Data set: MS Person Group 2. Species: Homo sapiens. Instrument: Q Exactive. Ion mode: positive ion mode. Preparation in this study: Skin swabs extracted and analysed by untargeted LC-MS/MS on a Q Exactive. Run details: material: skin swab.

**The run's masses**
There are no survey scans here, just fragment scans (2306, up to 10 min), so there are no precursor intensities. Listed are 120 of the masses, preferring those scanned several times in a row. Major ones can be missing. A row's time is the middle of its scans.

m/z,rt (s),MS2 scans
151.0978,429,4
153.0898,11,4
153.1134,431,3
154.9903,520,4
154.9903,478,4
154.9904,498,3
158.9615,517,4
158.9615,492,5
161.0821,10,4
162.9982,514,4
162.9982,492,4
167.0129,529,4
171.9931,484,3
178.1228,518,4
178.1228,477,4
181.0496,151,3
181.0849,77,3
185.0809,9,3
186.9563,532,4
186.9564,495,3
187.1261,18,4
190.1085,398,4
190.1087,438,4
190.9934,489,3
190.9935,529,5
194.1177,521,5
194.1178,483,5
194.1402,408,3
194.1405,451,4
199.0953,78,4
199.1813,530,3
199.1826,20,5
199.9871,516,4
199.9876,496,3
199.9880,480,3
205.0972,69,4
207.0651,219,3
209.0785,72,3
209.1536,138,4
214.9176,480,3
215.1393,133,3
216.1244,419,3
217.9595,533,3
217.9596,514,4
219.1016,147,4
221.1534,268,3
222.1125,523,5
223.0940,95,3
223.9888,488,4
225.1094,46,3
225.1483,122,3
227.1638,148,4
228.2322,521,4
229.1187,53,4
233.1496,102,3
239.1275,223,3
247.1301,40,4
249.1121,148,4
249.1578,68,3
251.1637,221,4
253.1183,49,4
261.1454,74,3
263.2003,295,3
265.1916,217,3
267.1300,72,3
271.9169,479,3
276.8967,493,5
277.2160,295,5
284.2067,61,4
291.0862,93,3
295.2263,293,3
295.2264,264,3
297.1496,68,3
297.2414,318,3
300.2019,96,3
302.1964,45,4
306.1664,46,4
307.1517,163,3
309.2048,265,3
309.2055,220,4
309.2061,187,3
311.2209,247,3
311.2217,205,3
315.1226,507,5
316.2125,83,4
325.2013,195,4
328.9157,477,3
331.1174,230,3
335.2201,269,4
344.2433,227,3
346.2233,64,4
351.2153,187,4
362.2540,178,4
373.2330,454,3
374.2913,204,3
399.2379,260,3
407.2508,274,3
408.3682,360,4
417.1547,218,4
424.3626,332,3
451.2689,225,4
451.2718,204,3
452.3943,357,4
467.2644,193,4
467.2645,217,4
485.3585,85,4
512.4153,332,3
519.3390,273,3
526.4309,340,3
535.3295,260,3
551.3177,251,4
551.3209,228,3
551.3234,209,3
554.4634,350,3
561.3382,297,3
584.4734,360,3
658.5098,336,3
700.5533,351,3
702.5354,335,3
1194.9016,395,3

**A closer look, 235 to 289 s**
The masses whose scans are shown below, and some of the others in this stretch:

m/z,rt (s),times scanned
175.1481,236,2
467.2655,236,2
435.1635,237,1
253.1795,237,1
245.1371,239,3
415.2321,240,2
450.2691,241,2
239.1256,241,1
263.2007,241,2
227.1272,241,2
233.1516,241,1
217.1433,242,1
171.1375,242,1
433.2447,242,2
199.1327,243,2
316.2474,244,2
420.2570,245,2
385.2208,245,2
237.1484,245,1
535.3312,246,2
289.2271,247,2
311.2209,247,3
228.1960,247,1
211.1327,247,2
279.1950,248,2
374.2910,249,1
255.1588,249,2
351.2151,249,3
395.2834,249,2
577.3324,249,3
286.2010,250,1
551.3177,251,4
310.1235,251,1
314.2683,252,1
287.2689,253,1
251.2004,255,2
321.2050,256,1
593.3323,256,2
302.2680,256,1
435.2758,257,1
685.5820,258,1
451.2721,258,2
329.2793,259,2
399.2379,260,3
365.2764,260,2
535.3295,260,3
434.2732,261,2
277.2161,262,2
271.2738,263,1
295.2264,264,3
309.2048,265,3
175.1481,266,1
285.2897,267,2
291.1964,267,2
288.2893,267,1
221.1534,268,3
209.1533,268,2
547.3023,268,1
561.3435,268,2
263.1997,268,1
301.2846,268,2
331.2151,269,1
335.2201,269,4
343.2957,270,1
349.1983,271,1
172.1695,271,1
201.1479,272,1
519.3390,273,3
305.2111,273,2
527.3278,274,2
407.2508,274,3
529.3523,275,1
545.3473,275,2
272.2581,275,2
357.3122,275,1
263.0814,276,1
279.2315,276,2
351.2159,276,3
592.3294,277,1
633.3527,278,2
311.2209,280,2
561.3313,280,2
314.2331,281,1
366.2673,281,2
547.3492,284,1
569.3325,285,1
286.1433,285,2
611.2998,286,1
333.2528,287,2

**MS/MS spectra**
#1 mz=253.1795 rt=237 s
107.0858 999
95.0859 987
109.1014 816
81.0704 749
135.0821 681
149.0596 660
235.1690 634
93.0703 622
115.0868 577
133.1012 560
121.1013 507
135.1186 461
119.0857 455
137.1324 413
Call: C15H25O3+; most likely C15H24O3 as [M+H]+. No structure assigned. Confidence 0.93.
Annotated peaks:
  81.0704 C6H9+
  93.0703 C7H9+
  95.0859 C7H11+
  107.0858 C8H11+
  109.1014 C8H13+
  119.0857 C9H11+
  121.1013 C9H13+
  133.1012 C10H13+
  137.1324 C10H17+
  235.1690 C15H23O2+ (H2O lost)

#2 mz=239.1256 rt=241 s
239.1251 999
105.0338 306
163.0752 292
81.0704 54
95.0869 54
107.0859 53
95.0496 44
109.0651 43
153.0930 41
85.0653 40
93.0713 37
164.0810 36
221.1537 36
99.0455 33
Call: C11H20NaO4+; most likely C11H20O4 as [M+Na]+. No structure assigned. Another ion of the same compound would help confirm this. Confidence 0.93.
Annotated peaks:
  81.0704 C6H9+
  85.0653 C5H9O+
  95.0496 C6H7O+
  105.0338 C7H5O+
  107.0859 C8H11+
  109.0651 C7H9O+
  239.1251 C11H20NaO4+ precursor

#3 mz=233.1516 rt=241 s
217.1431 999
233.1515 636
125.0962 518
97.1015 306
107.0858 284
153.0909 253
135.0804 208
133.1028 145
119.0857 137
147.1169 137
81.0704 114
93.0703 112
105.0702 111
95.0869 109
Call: C13H22NaO2+; most likely C13H22O2 as [M+Na]+. No structure assigned. Another ion of the same compound would help confirm this. Confidence 0.84.
Annotated peaks:
  81.0704 C6H9+
  93.0703 C7H9+
  97.1015 C7H13+
  105.0702 C8H9+
  107.0858 C8H11+
  119.0857 C9H11+
  125.0962 C8H13O+
  135.0804 C9H11O+
  147.1169 C11H15+
  153.0909 C9H13O2+ (C4H9Na lost)
  233.1515 C13H22NaO2+ precursor

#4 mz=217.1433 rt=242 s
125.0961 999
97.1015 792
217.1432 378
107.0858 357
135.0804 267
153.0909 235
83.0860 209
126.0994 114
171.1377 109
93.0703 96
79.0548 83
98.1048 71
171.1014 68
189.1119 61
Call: Elutes with scan 2, and the two masses fit one molecule, C11H20O4, as [M+Na]+ there and [M+H]+ here. That would make the ion C11H21O4+.
Annotated peaks:
  79.0548 C6H7+
  83.0860 C6H11+
  93.0703 C7H9+
  97.1015 C7H13+
  107.0858 C8H11+
  125.0961 C8H13O+ (C3H8O3 lost)
  135.0804 C9H11O+
  153.0909 C9H13O2+
  171.1014 C9H15O3+ (C2H6O lost)
  171.1377 C10H19O2+ (CH2O2 lost)
  189.1119 C9H17O4+ (C2H4 lost)
  217.1432 C11H21O4+ precursor

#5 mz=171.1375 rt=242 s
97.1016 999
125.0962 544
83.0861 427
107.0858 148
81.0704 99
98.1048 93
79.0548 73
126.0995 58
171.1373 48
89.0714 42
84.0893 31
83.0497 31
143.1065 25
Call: The ion is C10H19O2+. Confidence 1.00. Likely class: Fatty Acyls. May be an in-source fragment.
Annotated peaks:
  79.0548 C6H7+
  81.0704 C6H9+ (C4H10O2 lost)
  83.0861 C6H11+ (C4H8O2 lost)
  97.1016 C7H13+ (C3H6O2 lost)
  107.0858 C8H11+
  125.0962 C8H13O+ (C2H6O lost)
  171.1373 C10H19O2+ precursor

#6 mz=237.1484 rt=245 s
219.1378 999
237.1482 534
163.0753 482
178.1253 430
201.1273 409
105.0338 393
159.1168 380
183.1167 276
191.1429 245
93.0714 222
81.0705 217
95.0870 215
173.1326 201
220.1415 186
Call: The ion is C14H21O3+. Confidence 1.00.
Annotated peaks:
  81.0705 C6H9+
  105.0338 C7H5O+
  159.1168 C12H15+ (C2H6O3 lost)
  163.0753 C10H11O2+ (C4H10O lost)
  173.1326 C13H17+ (CH2O2 + H2O lost)
  183.1167 C14H15+ (3 H2O lost)
  191.1429 C13H19O+ (CH2O2 lost)
  201.1273 C14H17O+ (2 H2O lost)
  219.1378 C14H19O2+ (H2O lost)
  237.1482 C14H21O3+ precursor

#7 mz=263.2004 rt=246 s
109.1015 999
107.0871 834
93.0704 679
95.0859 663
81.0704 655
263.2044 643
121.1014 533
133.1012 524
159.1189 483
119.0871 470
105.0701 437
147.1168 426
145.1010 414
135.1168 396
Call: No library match. No formula scored well. Small ions: 147.1168 C11H15+, 145.1010 C11H13+, 135.1168 C10H15+, 133.1012 C10H13+, 121.1014 C9H13+, 109.1015 C8H13+, 105.0701 C8H9+, 95.0859 C7H11+, 93.0704 C7H9+, 81.0704 C6H9+.

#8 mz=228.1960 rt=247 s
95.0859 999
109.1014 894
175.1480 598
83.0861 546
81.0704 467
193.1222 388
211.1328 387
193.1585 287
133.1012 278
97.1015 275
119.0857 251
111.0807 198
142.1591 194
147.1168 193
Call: The ion is C13H26NO2+. Confidence 1.00. Likely class: Fatty Acyls.
Annotated peaks:
  81.0704 C6H9+
  83.0861 C6H11+
  95.0859 C7H11+
  97.1015 C7H13+
  109.1014 C8H13+
  111.0807 C7H11O+
  119.0857 C9H11+
  133.1012 C10H13+
  142.1591 C9H20N+ (C4H6O2 lost)
  147.1168 C11H15+
  175.1480 C13H19+ (2 H2O + NH3 lost)
  193.1585 C13H21O+ (H2O + NH3 lost)

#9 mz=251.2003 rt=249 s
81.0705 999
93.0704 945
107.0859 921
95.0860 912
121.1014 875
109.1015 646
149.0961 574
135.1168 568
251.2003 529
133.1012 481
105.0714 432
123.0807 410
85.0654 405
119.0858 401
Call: The ion is C16H27O2+. Confidence 1.00.
Annotated peaks:
  81.0705 C6H9+
  85.0654 C5H9O+
  93.0704 C7H9+
  95.0860 C7H11+
  107.0859 C8H11+
  109.1015 C8H13+
  119.0858 C9H11+
  121.1014 C9H13+
  123.0807 C8H11O+
  133.1012 C10H13+
  135.1168 C10H15+
  149.0961 C10H13O+
  251.2003 C16H27O2+ precursor

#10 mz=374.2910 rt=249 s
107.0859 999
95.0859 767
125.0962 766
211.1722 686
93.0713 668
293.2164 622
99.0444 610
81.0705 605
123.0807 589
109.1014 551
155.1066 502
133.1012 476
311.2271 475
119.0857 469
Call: Tentative composition C20H40NO5+. The call may need more than this one scan. Confidence 0.52.
Annotated peaks:
  81.0705 C6H9+
  95.0859 C7H11+
  99.0444 C5H7O2+
  107.0859 C8H11+
  109.1014 C8H13+
  119.0857 C9H11+
  123.0807 C8H11O+
  125.0962 C8H13O+
  133.1012 C10H13+
  155.1066 C9H15O2+

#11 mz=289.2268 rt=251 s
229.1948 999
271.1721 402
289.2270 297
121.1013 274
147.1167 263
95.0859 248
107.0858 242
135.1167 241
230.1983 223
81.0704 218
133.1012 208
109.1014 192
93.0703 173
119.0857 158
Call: The ion is C18H29N2O+. Confidence 0.96.
Annotated peaks:
  81.0704 C6H9+
  93.0703 C7H9+
  95.0859 C7H11+
  107.0858 C8H11+
  109.1014 C8H13+
  119.0857 C9H11+
  121.1013 C9H13+
  133.1012 C10H13+
  135.1167 C10H15+
  147.1167 C11H15+
  229.1948 C17H25+ (CH4N2O lost)
  289.2270 C18H29N2O+ precursor

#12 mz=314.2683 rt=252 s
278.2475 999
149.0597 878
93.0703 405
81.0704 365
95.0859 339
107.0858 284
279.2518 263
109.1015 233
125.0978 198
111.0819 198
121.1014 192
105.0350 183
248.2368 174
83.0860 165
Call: C18H36NO3+; most likely C18H35NO3 as [M+H]+. No structure assigned. Confidence 0.74.
Annotated peaks:
  81.0704 C6H9+
  83.0860 C6H11+
  93.0703 C7H9+
  95.0859 C7H11+
  107.0858 C8H11+
  109.1015 C8H13+
  121.1014 C9H13+
  248.2368 C17H30N+
  278.2475 C18H32NO+ (2 H2O lost)

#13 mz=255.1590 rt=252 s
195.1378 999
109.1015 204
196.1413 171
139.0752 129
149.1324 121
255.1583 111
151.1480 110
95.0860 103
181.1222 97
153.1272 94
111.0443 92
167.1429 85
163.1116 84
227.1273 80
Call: The ion is C14H23O4+. Confidence 0.99.
Annotated peaks:
  95.0860 C7H11+
  109.1015 C8H13+
  111.0443 C6H7O2+
  139.0752 C8H11O2+
  149.1324 C11H17+
  151.1480 C11H19+
  153.1272 C10H17O+
  163.1116 C11H15O+ (C3H8O3 lost)
  167.1429 C11H19O+ (C3H4O3 lost)
  181.1222 C11H17O2+ (C3H6O2 lost)
  195.1378 C12H19O2+ (C2H4O2 lost)
  227.1273 C12H19O4+ (C2H4 lost)
  255.1583 C14H23O4+ precursor

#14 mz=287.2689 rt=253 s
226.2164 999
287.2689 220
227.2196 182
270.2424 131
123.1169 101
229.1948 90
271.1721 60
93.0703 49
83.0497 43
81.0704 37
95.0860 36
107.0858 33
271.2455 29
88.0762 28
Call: C16H35N2O2+; most likely C16H34N2O2 as [M+H]+. No structure assigned. Confidence 0.98.
Annotated peaks:
  83.0497 C5H7O+
  93.0703 C7H9+
  123.1169 C9H15+
  226.2164 C14H28NO+ (C2H7NO lost)
  270.2424 C16H32NO2+ (NH3 lost)
  287.2689 C16H35N2O2+ precursor
Possible structures for C16H34N2O2 [M+H]+ (probability):
  N-[2-(2-hydroxyethylamino)ethyl]dodecanamide, CCCCCCCCCCCC(=O)NCCNCCO 24%
  other 76%

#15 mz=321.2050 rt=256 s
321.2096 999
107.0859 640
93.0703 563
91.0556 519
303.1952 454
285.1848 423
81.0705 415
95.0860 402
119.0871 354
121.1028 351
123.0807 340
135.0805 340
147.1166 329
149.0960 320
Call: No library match. No formula scored well. Mass differences fit H2O to 303.1952, 2 H2O to 285.1848. Small ions: 147.1166 C11H15+, 123.0807 C8H11O+, 107.0859 C8H11+, 95.0860 C7H11+, 93.0703 C7H9+, 81.0705 C6H9+.

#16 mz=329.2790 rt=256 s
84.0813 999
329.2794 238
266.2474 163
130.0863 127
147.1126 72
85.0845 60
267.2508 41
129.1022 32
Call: Neutral formula C18H36N2O3 ([M+H]+); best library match Lauroyl Lysine, SMILES CCCCCCCCCCCC(=O)NCCCCC(N)C(=O)O. The spectrum does not separate it from Lys-C12:0. Compound class: Organic acids and derivatives / Carboxylic acids and derivatives.
Annotated peaks:
  84.0813 C5H10N+
  129.1022 C6H13N2O+
  130.0863 C6H12NO2+
  147.1126 C6H15N2O2+
  266.2474 C17H32NO+ (CH5NO2 lost)
  329.2794 C18H37N2O3+ precursor

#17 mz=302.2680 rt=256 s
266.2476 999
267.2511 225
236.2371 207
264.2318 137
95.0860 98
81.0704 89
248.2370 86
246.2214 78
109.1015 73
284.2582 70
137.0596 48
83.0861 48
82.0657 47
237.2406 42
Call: The ion is C17H36NO3+. Confidence 0.98.
Annotated peaks:
  81.0704 C6H9+
  82.0657 C5H8N+
  83.0861 C6H11+
  95.0860 C7H11+
  109.1015 C8H13+
  236.2371 C16H30N+
  248.2370 C17H30N+ (3 H2O lost)
  266.2476 C17H32NO+ (2 H2O lost)
  284.2582 C17H34NO2+ (H2O lost)

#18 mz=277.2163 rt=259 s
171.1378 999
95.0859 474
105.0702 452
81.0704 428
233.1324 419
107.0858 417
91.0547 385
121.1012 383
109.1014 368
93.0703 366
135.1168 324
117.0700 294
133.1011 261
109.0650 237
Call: The ion is best explained as C18H29O2+.
Annotated peaks:
  81.0704 C6H9+
  91.0547 C7H7+
  93.0703 C7H9+
  95.0859 C7H11+
  105.0702 C8H9+
  107.0858 C8H11+
  109.0650 C7H9O+
  109.1014 C8H13+
  117.0700 C9H9+
  121.1012 C9H13+
  133.1011 C10H13+
  135.1168 C10H15+
  171.1378 C10H19O2+

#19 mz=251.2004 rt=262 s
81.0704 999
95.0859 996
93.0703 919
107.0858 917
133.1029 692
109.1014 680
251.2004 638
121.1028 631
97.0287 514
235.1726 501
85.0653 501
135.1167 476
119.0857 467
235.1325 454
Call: The ion is C16H27O2+. Confidence 1.00.
Annotated peaks:
  81.0704 C6H9+
  85.0653 C5H9O+
  93.0703 C7H9+
  95.0859 C7H11+
  97.0287 C5H5O2+
  107.0858 C8H11+
  109.1014 C8H13+
  119.0857 C9H11+
  135.1167 C10H15+
  251.2004 C16H27O2+ precursor

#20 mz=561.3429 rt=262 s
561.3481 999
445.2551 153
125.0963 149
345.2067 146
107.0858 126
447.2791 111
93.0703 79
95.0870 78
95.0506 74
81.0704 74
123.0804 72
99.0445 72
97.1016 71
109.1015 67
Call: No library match. No formula scored well. Small ions: 125.0963 C8H13O+, 109.1015 C8H13+, 107.0858 C8H11+, 99.0445 C5H7O2+, 97.1016 C7H13+, 93.0703 C7H9+, 81.0704 C6H9+.

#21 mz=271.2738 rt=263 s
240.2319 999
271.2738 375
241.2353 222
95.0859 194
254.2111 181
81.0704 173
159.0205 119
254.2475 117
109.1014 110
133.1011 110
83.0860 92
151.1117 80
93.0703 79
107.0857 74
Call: C16H35N2O+; most likely C16H34N2O as [M+H]+. No structure assigned. Confidence 0.96.
Annotated peaks:
  81.0704 C6H9+
  83.0860 C6H11+
  93.0703 C7H9+
  95.0859 C7H11+
  107.0857 C8H11+
  109.1014 C8H13+
  133.1011 C10H13+
  240.2319 C15H30NO+ (CH5N lost)
  254.2475 C16H32NO+ (NH3 lost)
  271.2738 C16H35N2O+ precursor
Possible structures for C16H34N2O [M+H]+ (probability):
  N-[3-(methylamino)propyl]dodecanamide, CCCCCCCCCCCC(=O)NCCCNC 25%
  other 75%

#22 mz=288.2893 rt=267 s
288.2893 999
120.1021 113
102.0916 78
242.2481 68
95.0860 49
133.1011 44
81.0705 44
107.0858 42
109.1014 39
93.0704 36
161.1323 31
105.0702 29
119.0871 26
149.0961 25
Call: The ion is C17H38NO2+. Confidence 0.93.
Annotated peaks:
  81.0705 C6H9+
  93.0704 C7H9+
  95.0860 C7H11+
  107.0858 C8H11+
  109.1014 C8H13+
  242.2481 C15H32NO+ (C2H6O lost)
  288.2893 C17H38NO2+ precursor

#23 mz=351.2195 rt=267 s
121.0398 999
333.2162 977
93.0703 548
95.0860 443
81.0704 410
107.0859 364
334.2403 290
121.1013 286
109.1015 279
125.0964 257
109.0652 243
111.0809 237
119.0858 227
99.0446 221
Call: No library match. No formula scored well. Small ions: 125.0964 C8H13O+, 121.1013 C9H13+, 119.0858 C9H11+, 111.0809 C7H11O+, 109.1015 C8H13+, 109.0652 C7H9O+, 107.0859 C8H11+, 99.0446 C5H7O2+, 95.0860 C7H11+, 93.0703 C7H9+, 81.0704 C6H9+.

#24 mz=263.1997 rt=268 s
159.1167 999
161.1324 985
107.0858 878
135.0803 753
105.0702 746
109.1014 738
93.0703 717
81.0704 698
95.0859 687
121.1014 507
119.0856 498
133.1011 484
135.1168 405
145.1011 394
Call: The ion is C17H27O2+. Confidence 1.00.
Annotated peaks:
  81.0704 C6H9+
  93.0703 C7H9+
  95.0859 C7H11+
  105.0702 C8H9+
  107.0858 C8H11+
  109.1014 C8H13+
  119.0856 C9H11+
  121.1014 C9H13+
  133.1011 C10H13+
  135.0803 C9H11O+
  135.1168 C10H15+
  145.1011 C11H13+
  159.1167 C12H15+
  161.1324 C12H17+

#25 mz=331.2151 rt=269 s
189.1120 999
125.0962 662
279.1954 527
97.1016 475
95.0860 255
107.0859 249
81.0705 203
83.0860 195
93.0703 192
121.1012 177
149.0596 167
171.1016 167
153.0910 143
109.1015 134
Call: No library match. No formula scored well. Small ions: 121.1012 C9H13+, 109.1015 C8H13+, 107.0859 C8H11+, 97.1016 C7H13+, 95.0860 C7H11+, 93.0703 C7H9+, 83.0860 C6H11+, 81.0705 C6H9+.

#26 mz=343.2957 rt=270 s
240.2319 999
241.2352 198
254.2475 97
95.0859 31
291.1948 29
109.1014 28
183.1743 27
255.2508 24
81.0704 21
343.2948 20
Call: The ion is C19H39N2O3+. Confidence 1.00. Likely class: Carboxylic acids and derivatives.
Annotated peaks:
  240.2319 C15H30NO+
  254.2475 C16H32NO+ (C3H7NO2 lost)
  343.2948 C19H39N2O3+ precursor

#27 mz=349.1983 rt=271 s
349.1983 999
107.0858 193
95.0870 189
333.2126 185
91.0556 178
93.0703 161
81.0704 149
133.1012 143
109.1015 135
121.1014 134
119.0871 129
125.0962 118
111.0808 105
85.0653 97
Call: C18H30NaO5+; most likely C18H30O5 as [M+Na]+. No structure assigned. Another ion of the same compound would help confirm this. Confidence 0.76.
Annotated peaks:
  81.0704 C6H9+
  85.0653 C5H9O+
  93.0703 C7H9+
  107.0858 C8H11+
  109.1015 C8H13+
  111.0808 C7H11O+
  121.1014 C9H13+
  125.0962 C8H13O+
  133.1012 C10H13+
  349.1983 C18H30NaO5+ precursor

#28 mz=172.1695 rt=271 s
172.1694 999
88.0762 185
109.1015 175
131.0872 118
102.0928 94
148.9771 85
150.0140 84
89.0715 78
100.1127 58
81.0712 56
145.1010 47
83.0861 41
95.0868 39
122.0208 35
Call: Tentative composition C10H22NO+. The call may need more than this one scan.

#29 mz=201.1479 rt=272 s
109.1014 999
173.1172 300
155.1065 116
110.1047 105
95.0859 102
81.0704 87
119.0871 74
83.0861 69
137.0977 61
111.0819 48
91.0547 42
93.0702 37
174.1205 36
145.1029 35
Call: C11H21O3+; most likely C11H20O3 as [M+H]+. No structure assigned. Confidence 0.97. Likely class: Fatty Acyls.
Annotated peaks:
  81.0704 C6H9+
  83.0861 C6H11+
  91.0547 C7H7+
  95.0859 C7H11+
  109.1014 C8H13+ (C3H8O3 lost)
  155.1065 C9H15O2+ (C2H6O lost)
  173.1172 C9H17O3+ (C2H4 lost)
Possible structures for C11H20O3 [M+H]+ (probability):
  Ethyl 9-oxononanoate, CCOC(=O)CCCCCCCC=O 27%
  other 73%

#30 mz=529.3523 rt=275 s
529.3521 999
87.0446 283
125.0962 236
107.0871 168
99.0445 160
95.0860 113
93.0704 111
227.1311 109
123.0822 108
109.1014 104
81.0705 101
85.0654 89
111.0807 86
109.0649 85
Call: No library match. No formula scored well. Small ions: 111.0807 C7H11O+, 109.1014 C8H13+, 99.0445 C5H7O2+, 95.0860 C7H11+, 93.0704 C7H9+, 87.0446 C4H7O2+, 85.0654 C5H9O+, 81.0705 C6H9+.

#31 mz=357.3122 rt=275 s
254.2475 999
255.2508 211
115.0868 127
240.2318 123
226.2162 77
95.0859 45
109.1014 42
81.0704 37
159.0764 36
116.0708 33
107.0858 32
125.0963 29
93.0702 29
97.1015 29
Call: C20H41N2O3+; most likely C20H40N2O3 as [M+H]+. No structure assigned. Confidence 0.74. Likely class: Carboxylic acids and derivatives.
Annotated peaks:
  95.0859 C7H11+
  109.1014 C8H13+
  115.0868 C5H11N2O+
  226.2162 C14H28NO+
  240.2318 C15H30NO+
  254.2475 C16H32NO+

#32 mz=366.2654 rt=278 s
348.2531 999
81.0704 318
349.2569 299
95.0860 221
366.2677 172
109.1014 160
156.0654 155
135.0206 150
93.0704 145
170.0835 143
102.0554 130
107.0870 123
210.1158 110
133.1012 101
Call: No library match. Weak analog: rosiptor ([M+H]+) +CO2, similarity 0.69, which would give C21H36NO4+. Ranked ion formulas (unconfirmed): C21H36NO4+ 0.77. The first would be C21H35NO4 as [M+H]+. Assuming C21H36NO4+: peaks explained: 348.2531 C21H34NO3+, 156.0654 C7H10NO3+, 133.1012 C10H13+, 109.1014 C8H13+, 102.0554 C4H8NO2+, 95.0860 C7H11+, 93.0704 C7H9+, 81.0704 C6H9+.

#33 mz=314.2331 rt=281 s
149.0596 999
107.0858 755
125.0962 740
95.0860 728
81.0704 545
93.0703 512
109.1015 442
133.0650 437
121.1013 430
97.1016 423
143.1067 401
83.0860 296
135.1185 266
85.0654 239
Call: C17H32NO4+; most likely C17H28O4 as [M+NH4]+. No structure assigned. Confidence 0.86.
Annotated peaks:
  81.0704 C6H9+
  83.0860 C6H11+
  85.0654 C5H9O+
  93.0703 C7H9+
  95.0860 C7H11+
  97.1016 C7H13+
  107.0858 C8H11+
  109.1015 C8H13+
  121.1013 C9H13+
  125.0962 C8H13O+
  133.0650 C9H9O+
  143.1067 C8H15O2+
  149.0596 C9H9O2+

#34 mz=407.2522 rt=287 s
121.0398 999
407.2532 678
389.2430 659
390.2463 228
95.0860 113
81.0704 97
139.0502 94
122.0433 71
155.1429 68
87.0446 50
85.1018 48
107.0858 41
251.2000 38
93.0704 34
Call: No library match. Ranked ion formulas (unconfirmed): C22H35N2O5+ 0.49. Mass differences fit H2O to 389.2430. Small ions: 139.0502 C6H7N2O2+, 95.0860 C7H11+, 87.0446 C4H7O2+, 81.0704 C6H9+.

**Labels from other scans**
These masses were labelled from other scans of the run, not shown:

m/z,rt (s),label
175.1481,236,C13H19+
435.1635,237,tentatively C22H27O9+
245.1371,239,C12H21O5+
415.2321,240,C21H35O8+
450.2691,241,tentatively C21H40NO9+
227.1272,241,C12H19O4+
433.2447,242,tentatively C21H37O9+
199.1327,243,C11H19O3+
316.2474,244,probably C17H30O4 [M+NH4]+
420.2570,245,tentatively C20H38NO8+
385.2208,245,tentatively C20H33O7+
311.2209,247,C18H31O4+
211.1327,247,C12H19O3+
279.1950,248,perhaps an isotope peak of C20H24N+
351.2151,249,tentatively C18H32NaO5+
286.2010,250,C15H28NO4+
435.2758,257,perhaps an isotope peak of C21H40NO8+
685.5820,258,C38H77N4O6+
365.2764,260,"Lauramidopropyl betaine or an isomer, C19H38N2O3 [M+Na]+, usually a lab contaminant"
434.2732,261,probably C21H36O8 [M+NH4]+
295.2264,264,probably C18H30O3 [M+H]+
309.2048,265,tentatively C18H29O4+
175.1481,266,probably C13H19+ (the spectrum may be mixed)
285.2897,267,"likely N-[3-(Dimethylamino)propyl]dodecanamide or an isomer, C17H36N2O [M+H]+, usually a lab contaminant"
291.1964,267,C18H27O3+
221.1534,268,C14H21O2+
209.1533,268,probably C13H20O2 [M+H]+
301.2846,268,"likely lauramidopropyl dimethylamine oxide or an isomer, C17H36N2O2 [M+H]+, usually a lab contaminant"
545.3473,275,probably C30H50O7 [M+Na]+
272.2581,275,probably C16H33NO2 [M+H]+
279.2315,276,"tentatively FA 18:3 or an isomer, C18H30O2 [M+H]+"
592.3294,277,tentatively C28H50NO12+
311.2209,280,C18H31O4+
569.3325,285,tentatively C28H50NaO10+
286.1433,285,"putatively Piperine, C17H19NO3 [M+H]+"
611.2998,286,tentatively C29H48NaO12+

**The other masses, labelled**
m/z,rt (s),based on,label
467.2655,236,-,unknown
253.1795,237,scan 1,probably C15H24O3 [M+H]+
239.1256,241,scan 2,probably C11H20O4 [M+Na]+
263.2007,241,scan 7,unknown
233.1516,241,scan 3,probably C13H22O2 [M+Na]+
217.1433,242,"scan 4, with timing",probably [M+H]+ of the molecule that gives 239.1256 (C11H20O4)
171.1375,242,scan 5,C10H19O2+
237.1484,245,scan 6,C14H21O3+
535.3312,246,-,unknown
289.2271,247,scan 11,C18H29N2O+
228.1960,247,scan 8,C13H26NO2+
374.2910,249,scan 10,tentatively C20H40NO5+
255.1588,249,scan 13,C14H23O4+
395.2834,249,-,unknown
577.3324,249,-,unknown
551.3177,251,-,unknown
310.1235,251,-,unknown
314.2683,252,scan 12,probably C18H35NO3 [M+H]+
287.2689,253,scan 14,probably C16H34N2O2 [M+H]+
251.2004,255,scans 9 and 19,C16H27O2+
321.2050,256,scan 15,unknown
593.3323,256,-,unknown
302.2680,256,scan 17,C17H36NO3+
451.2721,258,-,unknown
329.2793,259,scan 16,"putatively Lauroyl Lysine or an isomer, C18H36N2O3 [M+H]+"
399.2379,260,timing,probably [M+H-H2O]+ of the molecule that gives 434.2732 (C21H36O8)
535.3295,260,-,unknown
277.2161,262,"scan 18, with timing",probably [M+H-H2O]+ of the molecule that gives 295.2264 (C18H30O3)
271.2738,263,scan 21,probably C16H34N2O [M+H]+
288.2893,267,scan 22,C17H38NO2+
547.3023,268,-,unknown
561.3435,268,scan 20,unknown
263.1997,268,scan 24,C17H27O2+
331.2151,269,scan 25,unknown
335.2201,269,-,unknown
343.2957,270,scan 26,C19H39N2O3+
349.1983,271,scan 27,probably C18H30O5 [M+Na]+
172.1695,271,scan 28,tentatively C10H22NO+
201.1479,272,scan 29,probably C11H20O3 [M+H]+
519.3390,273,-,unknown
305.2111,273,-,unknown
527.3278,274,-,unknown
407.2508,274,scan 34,unknown
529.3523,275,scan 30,unknown
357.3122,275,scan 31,probably C20H40N2O3 [M+H]+
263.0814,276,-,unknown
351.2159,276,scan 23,unknown
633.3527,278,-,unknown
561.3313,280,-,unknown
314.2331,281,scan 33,probably C17H28O4 [M+NH4]+
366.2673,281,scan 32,unknown
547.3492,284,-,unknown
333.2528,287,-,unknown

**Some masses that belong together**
- At 241 s, 2 masses probably come from one molecule, C11H20O4: 239.1256 [M+Na]+ and 217.1433 [M+H]+.
- At 261 s, 2 masses probably come from one molecule, C21H36O8: 434.2732 [M+NH4]+ and 399.2379 [M+H-H2O]+.
- At 264 s, 2 masses probably come from one molecule, C18H30O3: 295.2264 [M+H]+ and 277.2161 [M+H-H2O]+.